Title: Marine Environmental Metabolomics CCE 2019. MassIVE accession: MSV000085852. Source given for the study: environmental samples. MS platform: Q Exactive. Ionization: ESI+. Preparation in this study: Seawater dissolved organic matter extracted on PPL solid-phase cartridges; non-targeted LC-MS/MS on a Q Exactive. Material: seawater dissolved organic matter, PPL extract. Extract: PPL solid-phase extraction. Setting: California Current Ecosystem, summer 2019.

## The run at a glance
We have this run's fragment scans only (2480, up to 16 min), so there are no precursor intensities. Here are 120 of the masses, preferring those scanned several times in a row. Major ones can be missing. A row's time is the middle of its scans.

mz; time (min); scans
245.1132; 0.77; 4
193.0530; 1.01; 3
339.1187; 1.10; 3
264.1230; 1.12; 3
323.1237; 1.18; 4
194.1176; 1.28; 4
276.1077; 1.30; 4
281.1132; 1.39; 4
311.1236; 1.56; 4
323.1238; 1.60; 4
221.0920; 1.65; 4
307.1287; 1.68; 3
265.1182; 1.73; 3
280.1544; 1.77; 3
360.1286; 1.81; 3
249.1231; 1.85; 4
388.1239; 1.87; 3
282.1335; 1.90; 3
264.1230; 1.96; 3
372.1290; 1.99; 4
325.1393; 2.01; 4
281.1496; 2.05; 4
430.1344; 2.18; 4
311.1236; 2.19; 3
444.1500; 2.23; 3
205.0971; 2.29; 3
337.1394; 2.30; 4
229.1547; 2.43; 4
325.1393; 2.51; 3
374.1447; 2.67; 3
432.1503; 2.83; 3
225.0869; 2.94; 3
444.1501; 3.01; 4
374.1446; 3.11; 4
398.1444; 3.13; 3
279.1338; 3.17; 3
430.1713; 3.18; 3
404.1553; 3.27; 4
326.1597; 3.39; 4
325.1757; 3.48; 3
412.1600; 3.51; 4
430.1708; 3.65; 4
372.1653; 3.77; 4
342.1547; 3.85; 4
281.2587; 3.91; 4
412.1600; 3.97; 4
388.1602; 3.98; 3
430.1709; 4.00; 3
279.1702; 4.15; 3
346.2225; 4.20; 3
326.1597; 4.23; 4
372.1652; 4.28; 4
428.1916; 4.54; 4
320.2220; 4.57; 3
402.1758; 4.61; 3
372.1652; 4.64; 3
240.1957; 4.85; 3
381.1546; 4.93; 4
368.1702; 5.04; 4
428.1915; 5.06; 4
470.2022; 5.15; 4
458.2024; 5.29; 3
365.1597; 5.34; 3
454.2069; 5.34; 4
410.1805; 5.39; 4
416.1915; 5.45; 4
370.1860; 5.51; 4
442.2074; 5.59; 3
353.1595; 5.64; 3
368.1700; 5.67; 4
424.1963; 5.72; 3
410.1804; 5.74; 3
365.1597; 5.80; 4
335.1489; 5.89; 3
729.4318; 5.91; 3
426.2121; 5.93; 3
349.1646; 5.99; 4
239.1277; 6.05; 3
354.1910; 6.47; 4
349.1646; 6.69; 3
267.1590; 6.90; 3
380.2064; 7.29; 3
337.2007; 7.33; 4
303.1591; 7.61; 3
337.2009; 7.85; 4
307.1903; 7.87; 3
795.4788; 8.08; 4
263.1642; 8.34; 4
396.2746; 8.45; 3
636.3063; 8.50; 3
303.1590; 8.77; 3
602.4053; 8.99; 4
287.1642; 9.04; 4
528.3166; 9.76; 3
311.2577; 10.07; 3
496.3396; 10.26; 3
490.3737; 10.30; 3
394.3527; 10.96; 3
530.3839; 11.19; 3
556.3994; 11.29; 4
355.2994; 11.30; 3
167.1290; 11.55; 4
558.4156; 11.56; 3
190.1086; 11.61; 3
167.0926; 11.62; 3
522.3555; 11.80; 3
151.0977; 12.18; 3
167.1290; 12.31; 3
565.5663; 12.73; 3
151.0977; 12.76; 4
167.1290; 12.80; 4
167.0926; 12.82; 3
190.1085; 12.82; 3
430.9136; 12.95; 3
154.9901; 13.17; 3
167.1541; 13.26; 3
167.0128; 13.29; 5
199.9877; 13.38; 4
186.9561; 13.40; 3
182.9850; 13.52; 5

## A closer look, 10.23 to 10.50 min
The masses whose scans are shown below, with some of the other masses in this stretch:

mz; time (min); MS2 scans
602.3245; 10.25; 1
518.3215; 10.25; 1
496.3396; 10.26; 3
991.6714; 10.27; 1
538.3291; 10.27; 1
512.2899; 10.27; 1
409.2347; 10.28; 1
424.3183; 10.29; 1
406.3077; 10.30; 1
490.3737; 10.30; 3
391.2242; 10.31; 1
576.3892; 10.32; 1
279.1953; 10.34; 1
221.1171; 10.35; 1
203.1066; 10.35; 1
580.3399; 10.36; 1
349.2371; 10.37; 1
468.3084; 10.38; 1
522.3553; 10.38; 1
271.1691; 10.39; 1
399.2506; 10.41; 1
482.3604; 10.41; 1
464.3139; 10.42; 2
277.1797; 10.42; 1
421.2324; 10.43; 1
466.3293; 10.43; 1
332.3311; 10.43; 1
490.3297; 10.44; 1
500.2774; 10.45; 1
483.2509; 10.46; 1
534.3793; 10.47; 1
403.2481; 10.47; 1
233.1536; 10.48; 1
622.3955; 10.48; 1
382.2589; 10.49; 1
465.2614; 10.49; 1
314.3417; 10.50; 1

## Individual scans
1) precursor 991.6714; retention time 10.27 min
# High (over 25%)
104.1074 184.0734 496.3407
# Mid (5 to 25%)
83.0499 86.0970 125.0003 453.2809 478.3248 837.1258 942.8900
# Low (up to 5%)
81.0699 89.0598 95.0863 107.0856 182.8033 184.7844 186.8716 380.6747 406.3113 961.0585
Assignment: Composition C48H101N2O14P2+; not identified further. (p = 0.98). Likely class: Glycerophospholipids.
Peak formulas, by exact mass:
- 83.0499 C5H7O+
- 86.0970 C5H12N+
- 95.0863 C7H11+
- 104.1074 C5H14NO+
- 107.0856 C8H11+
- 125.0003 C2H6O4P+
- 184.0734 C5H15NO4P+
- 406.3113 C28H40NO+
- 496.3407 C24H51NO7P+

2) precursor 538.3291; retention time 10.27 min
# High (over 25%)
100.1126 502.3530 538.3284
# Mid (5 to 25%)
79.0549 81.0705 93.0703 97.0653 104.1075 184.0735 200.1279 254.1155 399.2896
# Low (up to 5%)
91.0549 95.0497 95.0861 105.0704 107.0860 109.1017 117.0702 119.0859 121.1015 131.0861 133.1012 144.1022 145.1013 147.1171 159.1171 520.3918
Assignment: Losses from the precursor: HCl to 502.3530. By mass alone: 131.0861 C10H11+, 119.0859 C9H11+, 105.0704 C8H9+, 104.1075 C5H14NO+, 100.1126 C6H14N+, 97.0653 C6H9O+, 95.0861 C7H11+, 93.0703 C7H9+, 91.0549 C7H7+, 81.0705 C6H9+, 79.0549 C6H7+. Often a marker: 104.1075 (choline); isomers are possible.

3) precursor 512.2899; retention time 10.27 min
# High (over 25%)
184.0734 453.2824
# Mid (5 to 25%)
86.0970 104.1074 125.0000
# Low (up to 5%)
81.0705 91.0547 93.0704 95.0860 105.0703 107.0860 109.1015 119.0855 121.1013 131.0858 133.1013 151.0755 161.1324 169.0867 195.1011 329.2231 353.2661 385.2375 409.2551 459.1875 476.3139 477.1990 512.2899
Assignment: By mass alone: 104.1074 C5H14NO+, 86.0970 C5H12N+.

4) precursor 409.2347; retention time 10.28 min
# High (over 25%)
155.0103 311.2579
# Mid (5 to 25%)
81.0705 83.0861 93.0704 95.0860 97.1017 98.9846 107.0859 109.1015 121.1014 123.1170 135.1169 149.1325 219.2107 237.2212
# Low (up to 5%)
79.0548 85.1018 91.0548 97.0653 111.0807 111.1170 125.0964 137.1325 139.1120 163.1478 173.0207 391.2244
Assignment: Composition C19H38O7P+; not identified further. (p = 1.00). Likely class: Glycerophospholipids.
Peak formulas, by exact mass:
- 79.0548 C6H7+
- 81.0705 C6H9+
- 83.0861 C6H11+
- 93.0704 C7H9+
- 95.0860 C7H11+
- 97.1017 C7H13+
- 98.9846 H4O4P+
- 107.0859 C8H11+
- 109.1015 C8H13+
- 123.1170 C9H15+
- 135.1169 C10H15+
- 149.1325 C11H17+
- 155.0103 C3H8O5P+
- 219.2107 C16H27+
- 237.2212 C16H29O+

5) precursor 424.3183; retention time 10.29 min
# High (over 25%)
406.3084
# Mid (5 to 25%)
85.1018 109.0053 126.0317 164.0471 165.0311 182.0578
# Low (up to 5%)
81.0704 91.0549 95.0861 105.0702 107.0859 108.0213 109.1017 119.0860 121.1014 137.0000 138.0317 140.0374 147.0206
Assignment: C21H47NO5P+; most likely C21H46NO5P as [M+H]+. No structure assigned. (p = 0.98).
Peak formulas, by exact mass:
- 85.1018 C6H13+
- 109.0053 C2H6O3P+
- 126.0317 C2H9NO3P+
- 164.0471 C5H11NO3P+
- 165.0311 C5H10O4P+
- 182.0578 C5H13NO4P+
- 406.3084 C21H45NO4P+
Candidates for C21H46NO5P [M+H]+, with the chance of each:
- CCCCCCCCCCCCCCCCOCC(O)COP(=O)(O)CCN (in silico) 17%
- something else 83%

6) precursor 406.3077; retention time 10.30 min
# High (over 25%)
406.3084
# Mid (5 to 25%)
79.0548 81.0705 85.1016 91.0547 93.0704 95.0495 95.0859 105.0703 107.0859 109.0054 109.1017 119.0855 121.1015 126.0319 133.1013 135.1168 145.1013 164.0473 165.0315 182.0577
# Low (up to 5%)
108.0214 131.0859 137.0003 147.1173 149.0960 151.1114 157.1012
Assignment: Ion formula probably C21H45NO4P+. Another ion of the same compound would help confirm this. (p = 0.74).
Peak formulas, by exact mass:
- 79.0548 C6H7+
- 81.0705 C6H9+
- 85.1016 C6H13+
- 91.0547 C7H7+
- 93.0704 C7H9+
- 95.0495 C6H7O+
- 95.0859 C7H11+
- 105.0703 C8H9+
- 107.0859 C8H11+
- 109.0054 C2H6O3P+
- 109.1017 C8H13+
- 119.0855 C9H11+
- 126.0319 C2H9NO3P+
- 131.0859 C10H11+
- 135.1168 C10H15+
- 137.0003 C3H6O4P+
- 147.1173 C11H15+
- 149.0960 C10H13O+
- 151.1114 C10H15O+
- 164.0473 C5H11NO3P+
- 165.0315 C5H10O4P+
- 182.0577 C5H13NO4P+
- 406.3084 C21H45NO4P+ precursor

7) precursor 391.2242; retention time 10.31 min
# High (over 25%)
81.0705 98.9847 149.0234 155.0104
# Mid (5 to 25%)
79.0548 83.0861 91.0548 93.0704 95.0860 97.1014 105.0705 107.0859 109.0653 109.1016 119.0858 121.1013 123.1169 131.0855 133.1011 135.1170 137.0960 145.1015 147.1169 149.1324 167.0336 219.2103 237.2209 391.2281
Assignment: Composition C24H32NaO3+; not identified further. Another ion of the same compound would help confirm this. (p = 0.94).
Peak formulas, by exact mass:
- 79.0548 C6H7+
- 81.0705 C6H9+
- 83.0861 C6H11+
- 91.0548 C7H7+
- 93.0704 C7H9+
- 95.0860 C7H11+
- 97.1014 C7H13+
- 105.0705 C8H9+
- 107.0859 C8H11+
- 109.0653 C7H9O+
- 109.1016 C8H13+
- 119.0858 C9H11+
- 123.1169 C9H15+
- 131.0855 C10H11+
- 135.1170 C10H15+
- 137.0960 C9H13O+
- 147.1169 C11H15+
- 149.0234 C8H5O3+
- 149.1324 C11H17+
- 391.2281 C24H32NaO3+ precursor

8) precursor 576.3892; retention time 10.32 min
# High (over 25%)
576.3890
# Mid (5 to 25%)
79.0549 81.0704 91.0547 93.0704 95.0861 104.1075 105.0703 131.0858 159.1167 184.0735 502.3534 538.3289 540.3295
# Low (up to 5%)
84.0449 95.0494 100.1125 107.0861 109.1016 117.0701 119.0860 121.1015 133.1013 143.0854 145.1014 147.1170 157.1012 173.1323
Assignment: Ranked ion formulas (unconfirmed): C33H54NO7+ 0.78. Assuming C33H54NO7+: fragments: 502.3534 C30H48NO5+, 173.1323 C13H17+, 159.1167 C12H15+, 147.1170 C11H15+, 143.0854 C11H11+, 131.0858 C10H11+, 119.0860 C9H11+, 117.0701 C9H9+, 109.1016 C8H13+, 107.0861 C8H11+, 105.0703 C8H9+, 104.1075 C5H14NO+, 100.1125 C6H14N+, 95.0861 C7H11+, 95.0494 C6H7O+, 93.0704 C7H9+, 91.0547 C7H7+, 84.0449 C4H6NO+, 81.0704 C6H9+, 79.0549 C6H7+.

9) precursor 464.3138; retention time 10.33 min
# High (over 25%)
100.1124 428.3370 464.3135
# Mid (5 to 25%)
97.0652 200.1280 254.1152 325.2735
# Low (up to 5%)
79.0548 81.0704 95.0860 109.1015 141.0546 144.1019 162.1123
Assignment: By mass alone: 100.1124 C6H14N+, 97.0652 C6H9O+.

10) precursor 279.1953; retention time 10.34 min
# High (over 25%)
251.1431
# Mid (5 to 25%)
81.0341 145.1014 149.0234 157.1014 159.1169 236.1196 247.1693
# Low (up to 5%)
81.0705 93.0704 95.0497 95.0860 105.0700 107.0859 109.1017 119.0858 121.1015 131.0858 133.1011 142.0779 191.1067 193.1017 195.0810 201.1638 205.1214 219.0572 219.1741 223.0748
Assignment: Composition C17H27O3+; not identified further. Some main peaks are unassigned, so the spectrum may be mixed.

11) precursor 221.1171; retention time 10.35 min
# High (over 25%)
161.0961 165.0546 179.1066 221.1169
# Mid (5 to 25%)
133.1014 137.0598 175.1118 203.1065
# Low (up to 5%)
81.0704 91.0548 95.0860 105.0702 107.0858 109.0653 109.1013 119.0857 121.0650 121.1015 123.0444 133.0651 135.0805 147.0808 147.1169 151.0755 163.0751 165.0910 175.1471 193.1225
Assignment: C13H17O3+; most likely C13H16O3 as [M+H]+. No structure assigned. (p = 0.82).
Peak formulas, by exact mass:
- 137.0598 C8H9O2+
- 161.0961 C11H13O+
- 165.0546 C9H9O3+
- 175.1118 C12H15O+
- 179.1066 C11H15O2+
- 193.1225 C12H17O2+
- 203.1065 C13H15O2+
- 221.1169 C13H17O3+ precursor
Candidates for C13H16O3 [M+H]+, with the chance of each:
- CC(=O)C=CC12OC1(C)C=CC(=O)C2(C)C 29%
- 7-tert-butyl-1-oxaspiro[4.5]deca-6,9-diene-2,8-dione, CC(C)(C)C1=CC2(C=CC1=O)CCC(=O)O2 5%
- something else 66%

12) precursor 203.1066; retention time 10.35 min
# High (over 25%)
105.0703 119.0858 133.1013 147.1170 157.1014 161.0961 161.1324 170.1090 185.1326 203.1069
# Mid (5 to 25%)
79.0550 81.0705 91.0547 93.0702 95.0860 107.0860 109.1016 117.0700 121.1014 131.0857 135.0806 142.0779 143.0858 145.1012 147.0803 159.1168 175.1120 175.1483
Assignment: Composition C13H15O2+; not identified further. (p = 1.00).
Peak formulas, by exact mass:
- 79.0550 C6H7+
- 81.0705 C6H9+
- 91.0547 C7H7+
- 93.0702 C7H9+
- 95.0860 C7H11+
- 105.0703 C8H9+
- 107.0860 C8H11+
- 117.0700 C9H9+
- 119.0858 C9H11+
- 131.0857 C10H11+
- 135.0806 C9H11O+
- 143.0858 C11H11+
- 147.0803 C10H11O+
- 147.1170 C11H15+
- 159.1168 C12H15+
- 161.0961 C11H13O+
- 175.1120 C12H15O+
- 203.1069 C13H15O2+ precursor

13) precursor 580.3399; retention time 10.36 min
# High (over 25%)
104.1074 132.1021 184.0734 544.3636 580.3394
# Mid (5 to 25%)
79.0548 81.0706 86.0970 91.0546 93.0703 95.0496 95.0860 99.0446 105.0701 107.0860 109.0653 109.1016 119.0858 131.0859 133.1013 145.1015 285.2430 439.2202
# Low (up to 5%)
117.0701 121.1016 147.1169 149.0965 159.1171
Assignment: By mass alone: 132.1021 C6H14NO2+, 131.0859 C10H11+, 119.0858 C9H11+, 109.1016 C8H13+, 109.0653 C7H9O+, 107.0860 C8H11+, 105.0701 C8H9+, 104.1074 C5H14NO+, 99.0446 C5H7O2+, 95.0860 C7H11+, 95.0496 C6H7O+, 93.0703 C7H9+, 91.0546 C7H7+, 86.0970 C5H12N+, 79.0548 C6H7+. Often a marker: 104.1074 (choline); isomers are possible.

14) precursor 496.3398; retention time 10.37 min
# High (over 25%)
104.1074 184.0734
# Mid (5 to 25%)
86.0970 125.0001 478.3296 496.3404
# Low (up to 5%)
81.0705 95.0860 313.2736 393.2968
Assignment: lysophosphatidylcholine; LPC 16:0; C24H50NO7P; [M+H]+.
Peak formulas, by exact mass:
- 86.0970 C5H12N+
- 104.1074 C5H14NO+
- 125.0001 C2H6O4P+
- 184.0734 C5H15NO4P+
- 478.3296 C24H49NO6P+
- 496.3404 C24H51NO7P+ precursor

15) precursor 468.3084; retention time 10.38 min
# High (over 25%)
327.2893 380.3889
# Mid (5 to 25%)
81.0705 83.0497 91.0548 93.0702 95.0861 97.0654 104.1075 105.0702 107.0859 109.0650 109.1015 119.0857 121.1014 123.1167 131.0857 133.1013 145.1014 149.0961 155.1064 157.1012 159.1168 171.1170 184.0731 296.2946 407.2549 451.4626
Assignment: Ion formula probably C22H47NO7P+. (p = 0.84). Likely class: Glycerophospholipids.
Peak formulas, by exact mass:
- 81.0705 C6H9+
- 83.0497 C5H7O+
- 91.0548 C7H7+
- 93.0702 C7H9+
- 95.0861 C7H11+
- 97.0654 C6H9O+
- 104.1075 C5H14NO+
- 105.0702 C8H9+
- 107.0859 C8H11+
- 109.0650 C7H9O+
- 109.1015 C8H13+
- 119.0857 C9H11+
- 123.1167 C9H15+
- 131.0857 C10H11+
- 149.0961 C10H13O+
- 155.1064 C9H15O2+
- 159.1168 C12H15+
- 171.1170 C13H15+
- 184.0731 C5H15NO4P+
- 296.2946 C19H38NO+
- 327.2893 C20H39O3+

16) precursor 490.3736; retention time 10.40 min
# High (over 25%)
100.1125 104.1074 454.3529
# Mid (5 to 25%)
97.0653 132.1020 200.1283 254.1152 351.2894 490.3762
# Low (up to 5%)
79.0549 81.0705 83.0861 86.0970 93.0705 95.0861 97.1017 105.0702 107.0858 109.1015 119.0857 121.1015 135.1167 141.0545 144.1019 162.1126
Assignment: [M+H]+ of C26H51NO7; probably LDGCC 16:0, CCCCCCCCCCCCCCCC(=O)OCC(O)COC(OCC[N+](C)(C)C)C(=O)[O-] or a near isomer. (p = 0.80).
Peak formulas, by exact mass:
- 97.0653 C6H9O+
- 100.1125 C6H14N+
- 104.1074 C5H14NO+
- 132.1020 C6H14NO2+
- 200.1283 C10H18NO3+
- 454.3529 C26H48NO5+
- 490.3762 C26H52NO7+ precursor
Candidates for C26H51NO7 [M+H]+, with the chance of each:
- LDGCC 16:0, CCCCCCCCCCCCCCCC(=O)OCC(O)COC(OCC[N+](C)(C)C)C(=O)[O-] 13%
- something else 87%

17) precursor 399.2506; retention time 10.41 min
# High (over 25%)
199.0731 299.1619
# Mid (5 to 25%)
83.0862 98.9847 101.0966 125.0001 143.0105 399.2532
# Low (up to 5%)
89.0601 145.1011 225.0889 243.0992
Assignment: Neutral formula C18H39O7P ([M+H]+); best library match Tri(butoxyethyl)phosphate, SMILES CCCCOCCOP(=O)(OCCOCCCC)OCCOCCCC.
Peak formulas, by exact mass:
- 83.0862 C6H11+
- 98.9847 H4O4P+
- 101.0966 C6H13O+ from *CCOCCCC
- 125.0001 C2H6O4P+
- 143.0105 C2H8O5P+
- 199.0731 C6H16O5P+
- 225.0889 C8H18O5P+
- 243.0992 C8H20O6P+
- 299.1619 C12H28O6P+ from *OP(=O)(OCCOCCCC)OCCOCCCC
- 399.2532 C18H40O7P+ precursor

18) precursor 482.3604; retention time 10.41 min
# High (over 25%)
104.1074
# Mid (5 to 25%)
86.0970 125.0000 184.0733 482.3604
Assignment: Likely the lipid LPC O-16:0 (C24H52NO6P, [M+H]+). (p = 0.84).
Peak formulas, by exact mass:
- 86.0970 C5H12N+
- 104.1074 C5H14NO+
- 125.0000 C2H6O4P+
- 184.0733 C5H15NO4P+
- 482.3604 C24H53NO6P+ precursor

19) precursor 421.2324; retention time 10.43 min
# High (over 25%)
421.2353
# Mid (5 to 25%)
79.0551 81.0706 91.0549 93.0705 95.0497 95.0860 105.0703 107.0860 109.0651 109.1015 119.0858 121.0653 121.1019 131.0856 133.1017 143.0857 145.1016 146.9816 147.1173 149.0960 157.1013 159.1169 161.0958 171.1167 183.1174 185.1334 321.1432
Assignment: Comes out with scan 17, and the two masses fit one molecule, C18H39O7P, as [M+H]+ there and [M+Na]+ here. So this ion is probably C18H39NaO7P+.
Peak formulas, by exact mass:
- 79.0551 C6H7+
- 81.0706 C6H9+
- 91.0549 C7H7+
- 93.0705 C7H9+
- 95.0497 C6H7O+
- 95.0860 C7H11+
- 105.0703 C8H9+
- 107.0860 C8H11+
- 109.0651 C7H9O+
- 109.1015 C8H13+
- 119.0858 C9H11+
- 121.0653 C8H9O+
- 131.0856 C10H11+
- 143.0857 C11H11+
- 146.9816 C2H5NaO4P+
- 147.1173 C11H15+
- 149.0960 C10H13O+
- 159.1169 C12H15+
- 161.0958 C11H13O+
- 171.1167 C13H15+
- 183.1174 C14H15+
- 185.1334 C14H17+
- 421.2353 C18H39NaO7P+ precursor
Candidates for C18H39O7P [M+Na]+, with the chance of each:
- Tri(butoxyethyl)phosphate, CCCCOCCOP(=O)(OCCOCCCC)OCCOCCCC 12%
- tris[2-(2-methylpropoxy)ethyl] phosphate, CC(C)COCCOP(=O)(OCCOCC(C)C)OCCOCC(C)C 3%
- something else 85%

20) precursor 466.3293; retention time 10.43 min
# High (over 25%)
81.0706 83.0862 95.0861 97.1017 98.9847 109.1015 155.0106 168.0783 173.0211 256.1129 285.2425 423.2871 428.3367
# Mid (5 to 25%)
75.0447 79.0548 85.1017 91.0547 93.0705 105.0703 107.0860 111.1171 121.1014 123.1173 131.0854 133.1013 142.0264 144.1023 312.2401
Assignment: C23H49NO6P+; most likely C23H48NO6P as [M+H]+. No structure assigned. (p = 0.94). Likely class: Glycerophospholipids.
Peak formulas, by exact mass:
- 75.0447 C3H7O2+
- 79.0548 C6H7+
- 81.0706 C6H9+
- 83.0862 C6H11+
- 85.1017 C6H13+
- 91.0547 C7H7+
- 93.0705 C7H9+
- 95.0861 C7H11+
- 97.1017 C7H13+
- 98.9847 H4O4P+
- 105.0703 C8H9+
- 107.0860 C8H11+
- 109.1015 C8H13+
- 111.1171 C8H15+
- 123.1173 C9H15+
- 131.0854 C10H11+
- 142.0264 C2H9NO4P+
- 144.1023 C7H14NO2+
- 155.0106 C3H8O5P+
- 168.0783 C5H15NO3P+
- 173.0211 C3H10O6P+
- 285.2425 C17H33O3+
- 423.2871 C21H44O6P+

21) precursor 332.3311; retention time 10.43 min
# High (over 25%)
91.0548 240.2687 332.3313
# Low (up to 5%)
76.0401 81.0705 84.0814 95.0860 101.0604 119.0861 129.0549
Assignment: Composition C23H42N+; not identified further. (p = 1.00). Likely class: Benzene and substituted derivatives.
Peak formulas, by exact mass:
- 91.0548 C7H7+
- 240.2687 C16H34N+
- 332.3313 C23H42N+ precursor

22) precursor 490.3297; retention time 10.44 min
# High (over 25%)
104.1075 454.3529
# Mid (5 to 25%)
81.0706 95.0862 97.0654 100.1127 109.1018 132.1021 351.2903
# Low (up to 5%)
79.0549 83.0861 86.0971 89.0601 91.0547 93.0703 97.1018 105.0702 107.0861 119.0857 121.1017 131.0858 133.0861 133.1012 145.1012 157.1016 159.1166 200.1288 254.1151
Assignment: By mass alone: 132.1021 C6H14NO2+, 109.1018 C8H13+, 104.1075 C5H14NO+, 100.1127 C6H14N+, 97.0654 C6H9O+, 95.0862 C7H11+, 81.0706 C6H9+. Often a marker: 104.1075 (choline); isomers are possible.

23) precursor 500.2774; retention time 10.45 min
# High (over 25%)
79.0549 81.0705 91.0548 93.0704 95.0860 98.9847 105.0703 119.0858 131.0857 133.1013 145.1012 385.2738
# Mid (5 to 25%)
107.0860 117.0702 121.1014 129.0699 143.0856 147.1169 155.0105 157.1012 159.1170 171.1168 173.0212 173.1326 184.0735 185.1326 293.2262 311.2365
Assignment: Likely the lipid LPA 22:6 (C25H39O7P, [M+NH4]+). (p = 0.78).
Peak formulas, by exact mass:
- 79.0549 C6H7+
- 81.0705 C6H9+
- 91.0548 C7H7+
- 93.0704 C7H9+
- 95.0860 C7H11+
- 98.9847 H4O4P+
- 105.0703 C8H9+
- 107.0860 C8H11+
- 117.0702 C9H9+
- 119.0858 C9H11+
- 129.0699 C10H9+
- 131.0857 C10H11+
- 143.0856 C11H11+
- 147.1169 C11H15+
- 155.0105 C3H8O5P+
- 159.1170 C12H15+
- 171.1168 C13H15+
- 173.0212 C3H10O6P+
- 173.1326 C13H17+
- 184.0735 C5H15NO4P+
- 185.1326 C14H17+

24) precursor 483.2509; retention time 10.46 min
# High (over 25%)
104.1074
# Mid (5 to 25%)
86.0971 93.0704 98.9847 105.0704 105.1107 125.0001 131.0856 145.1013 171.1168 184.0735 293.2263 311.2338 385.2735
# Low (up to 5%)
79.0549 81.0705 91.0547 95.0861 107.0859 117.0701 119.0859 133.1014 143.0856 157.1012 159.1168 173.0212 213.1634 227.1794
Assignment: Composition C25H40O7P+; not identified further. Another ion of the same compound would help confirm this. Some main peaks are unassigned, so the spectrum may be mixed.

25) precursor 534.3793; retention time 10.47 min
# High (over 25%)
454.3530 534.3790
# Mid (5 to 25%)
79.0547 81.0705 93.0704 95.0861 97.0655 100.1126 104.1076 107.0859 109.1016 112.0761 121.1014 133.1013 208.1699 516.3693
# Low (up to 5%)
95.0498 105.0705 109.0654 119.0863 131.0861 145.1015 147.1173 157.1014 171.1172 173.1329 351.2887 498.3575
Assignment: Composition C31H52NO6+; not identified further. (p = 0.97).
Peak formulas, by exact mass:
- 79.0547 C6H7+
- 81.0705 C6H9+
- 93.0704 C7H9+
- 95.0498 C6H7O+
- 95.0861 C7H11+
- 97.0655 C6H9O+
- 100.1126 C6H14N+
- 104.1076 C5H14NO+
- 105.0705 C8H9+
- 107.0859 C8H11+
- 109.0654 C7H9O+
- 109.1016 C8H13+
- 112.0761 C6H10NO+
- 119.0863 C9H11+
- 131.0861 C10H11+
- 147.1173 C11H15+
- 171.1172 C13H15+
- 173.1329 C13H17+
- 208.1699 C13H22NO+
- 454.3530 C26H48NO5+
- 516.3693 C31H50NO5+
- 534.3790 C31H52NO6+ precursor

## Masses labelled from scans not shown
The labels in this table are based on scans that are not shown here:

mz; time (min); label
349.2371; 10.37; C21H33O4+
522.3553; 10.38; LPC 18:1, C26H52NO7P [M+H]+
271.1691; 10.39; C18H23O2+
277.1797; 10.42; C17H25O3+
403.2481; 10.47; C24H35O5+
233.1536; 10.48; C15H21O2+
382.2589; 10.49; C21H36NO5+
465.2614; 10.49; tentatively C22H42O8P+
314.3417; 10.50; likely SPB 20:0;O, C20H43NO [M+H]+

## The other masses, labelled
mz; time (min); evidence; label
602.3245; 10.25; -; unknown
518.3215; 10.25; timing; probably [M+Na]+ of the molecule that gives 496.3396 (LPC 16:0)
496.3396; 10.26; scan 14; LPC 16:0, C24H50NO7P [M+H]+
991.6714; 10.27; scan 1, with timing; probably [2M+H]+ of the molecule that gives 496.3396 (LPC 16:0)
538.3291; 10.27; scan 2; unknown
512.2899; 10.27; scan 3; unknown
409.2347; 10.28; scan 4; C19H38O7P+
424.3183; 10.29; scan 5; probably C21H46NO5P [M+H]+
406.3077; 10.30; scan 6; tentatively C21H45NO4P+
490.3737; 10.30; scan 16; likely LDGCC 16:0 or an isomer, C26H51NO7 [M+H]+
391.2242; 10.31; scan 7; probably C24H32NaO3+
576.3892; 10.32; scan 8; unknown
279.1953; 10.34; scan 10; probably C17H27O3+ (the spectrum may be mixed)
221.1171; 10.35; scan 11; probably C13H16O3 [M+H]+
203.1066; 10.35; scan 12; C13H15O2+
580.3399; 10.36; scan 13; unknown
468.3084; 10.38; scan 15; tentatively C22H47NO7P+
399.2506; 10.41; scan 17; putatively Tri(butoxyethyl)phosphate, C18H39O7P [M+H]+, usually a lab contaminant
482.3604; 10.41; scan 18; likely LPC O-16:0, C24H52NO6P [M+H]+
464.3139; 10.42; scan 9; unknown
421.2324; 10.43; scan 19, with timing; probably [M+Na]+ of the molecule that gives 399.2506 (putatively Tri(butoxyethyl)phosphate), usually a lab contaminant
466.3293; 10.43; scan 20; probably C23H48NO6P [M+H]+
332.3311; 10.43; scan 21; C23H42N+
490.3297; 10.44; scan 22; unknown
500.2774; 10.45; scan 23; likely LPA 22:6, C25H39O7P [M+NH4]+
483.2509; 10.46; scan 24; probably C25H40O7P+ (the spectrum may be mixed)
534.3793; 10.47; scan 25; C31H52NO6+
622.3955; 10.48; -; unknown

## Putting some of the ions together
- At 10.26 min, 3 masses probably come from one molecule, LPC 16:0 (C24H50NO7P): 496.3396 [M+H]+, 518.3215 [M+Na]+ and 991.6714 [2M+H]+.
- At 10.41 min, 2 masses probably come from one molecule, putatively Tri(butoxyethyl)phosphate (C18H39O7P), usually a lab contaminant: 399.2506 [M+H]+ and 421.2324 [M+Na]+.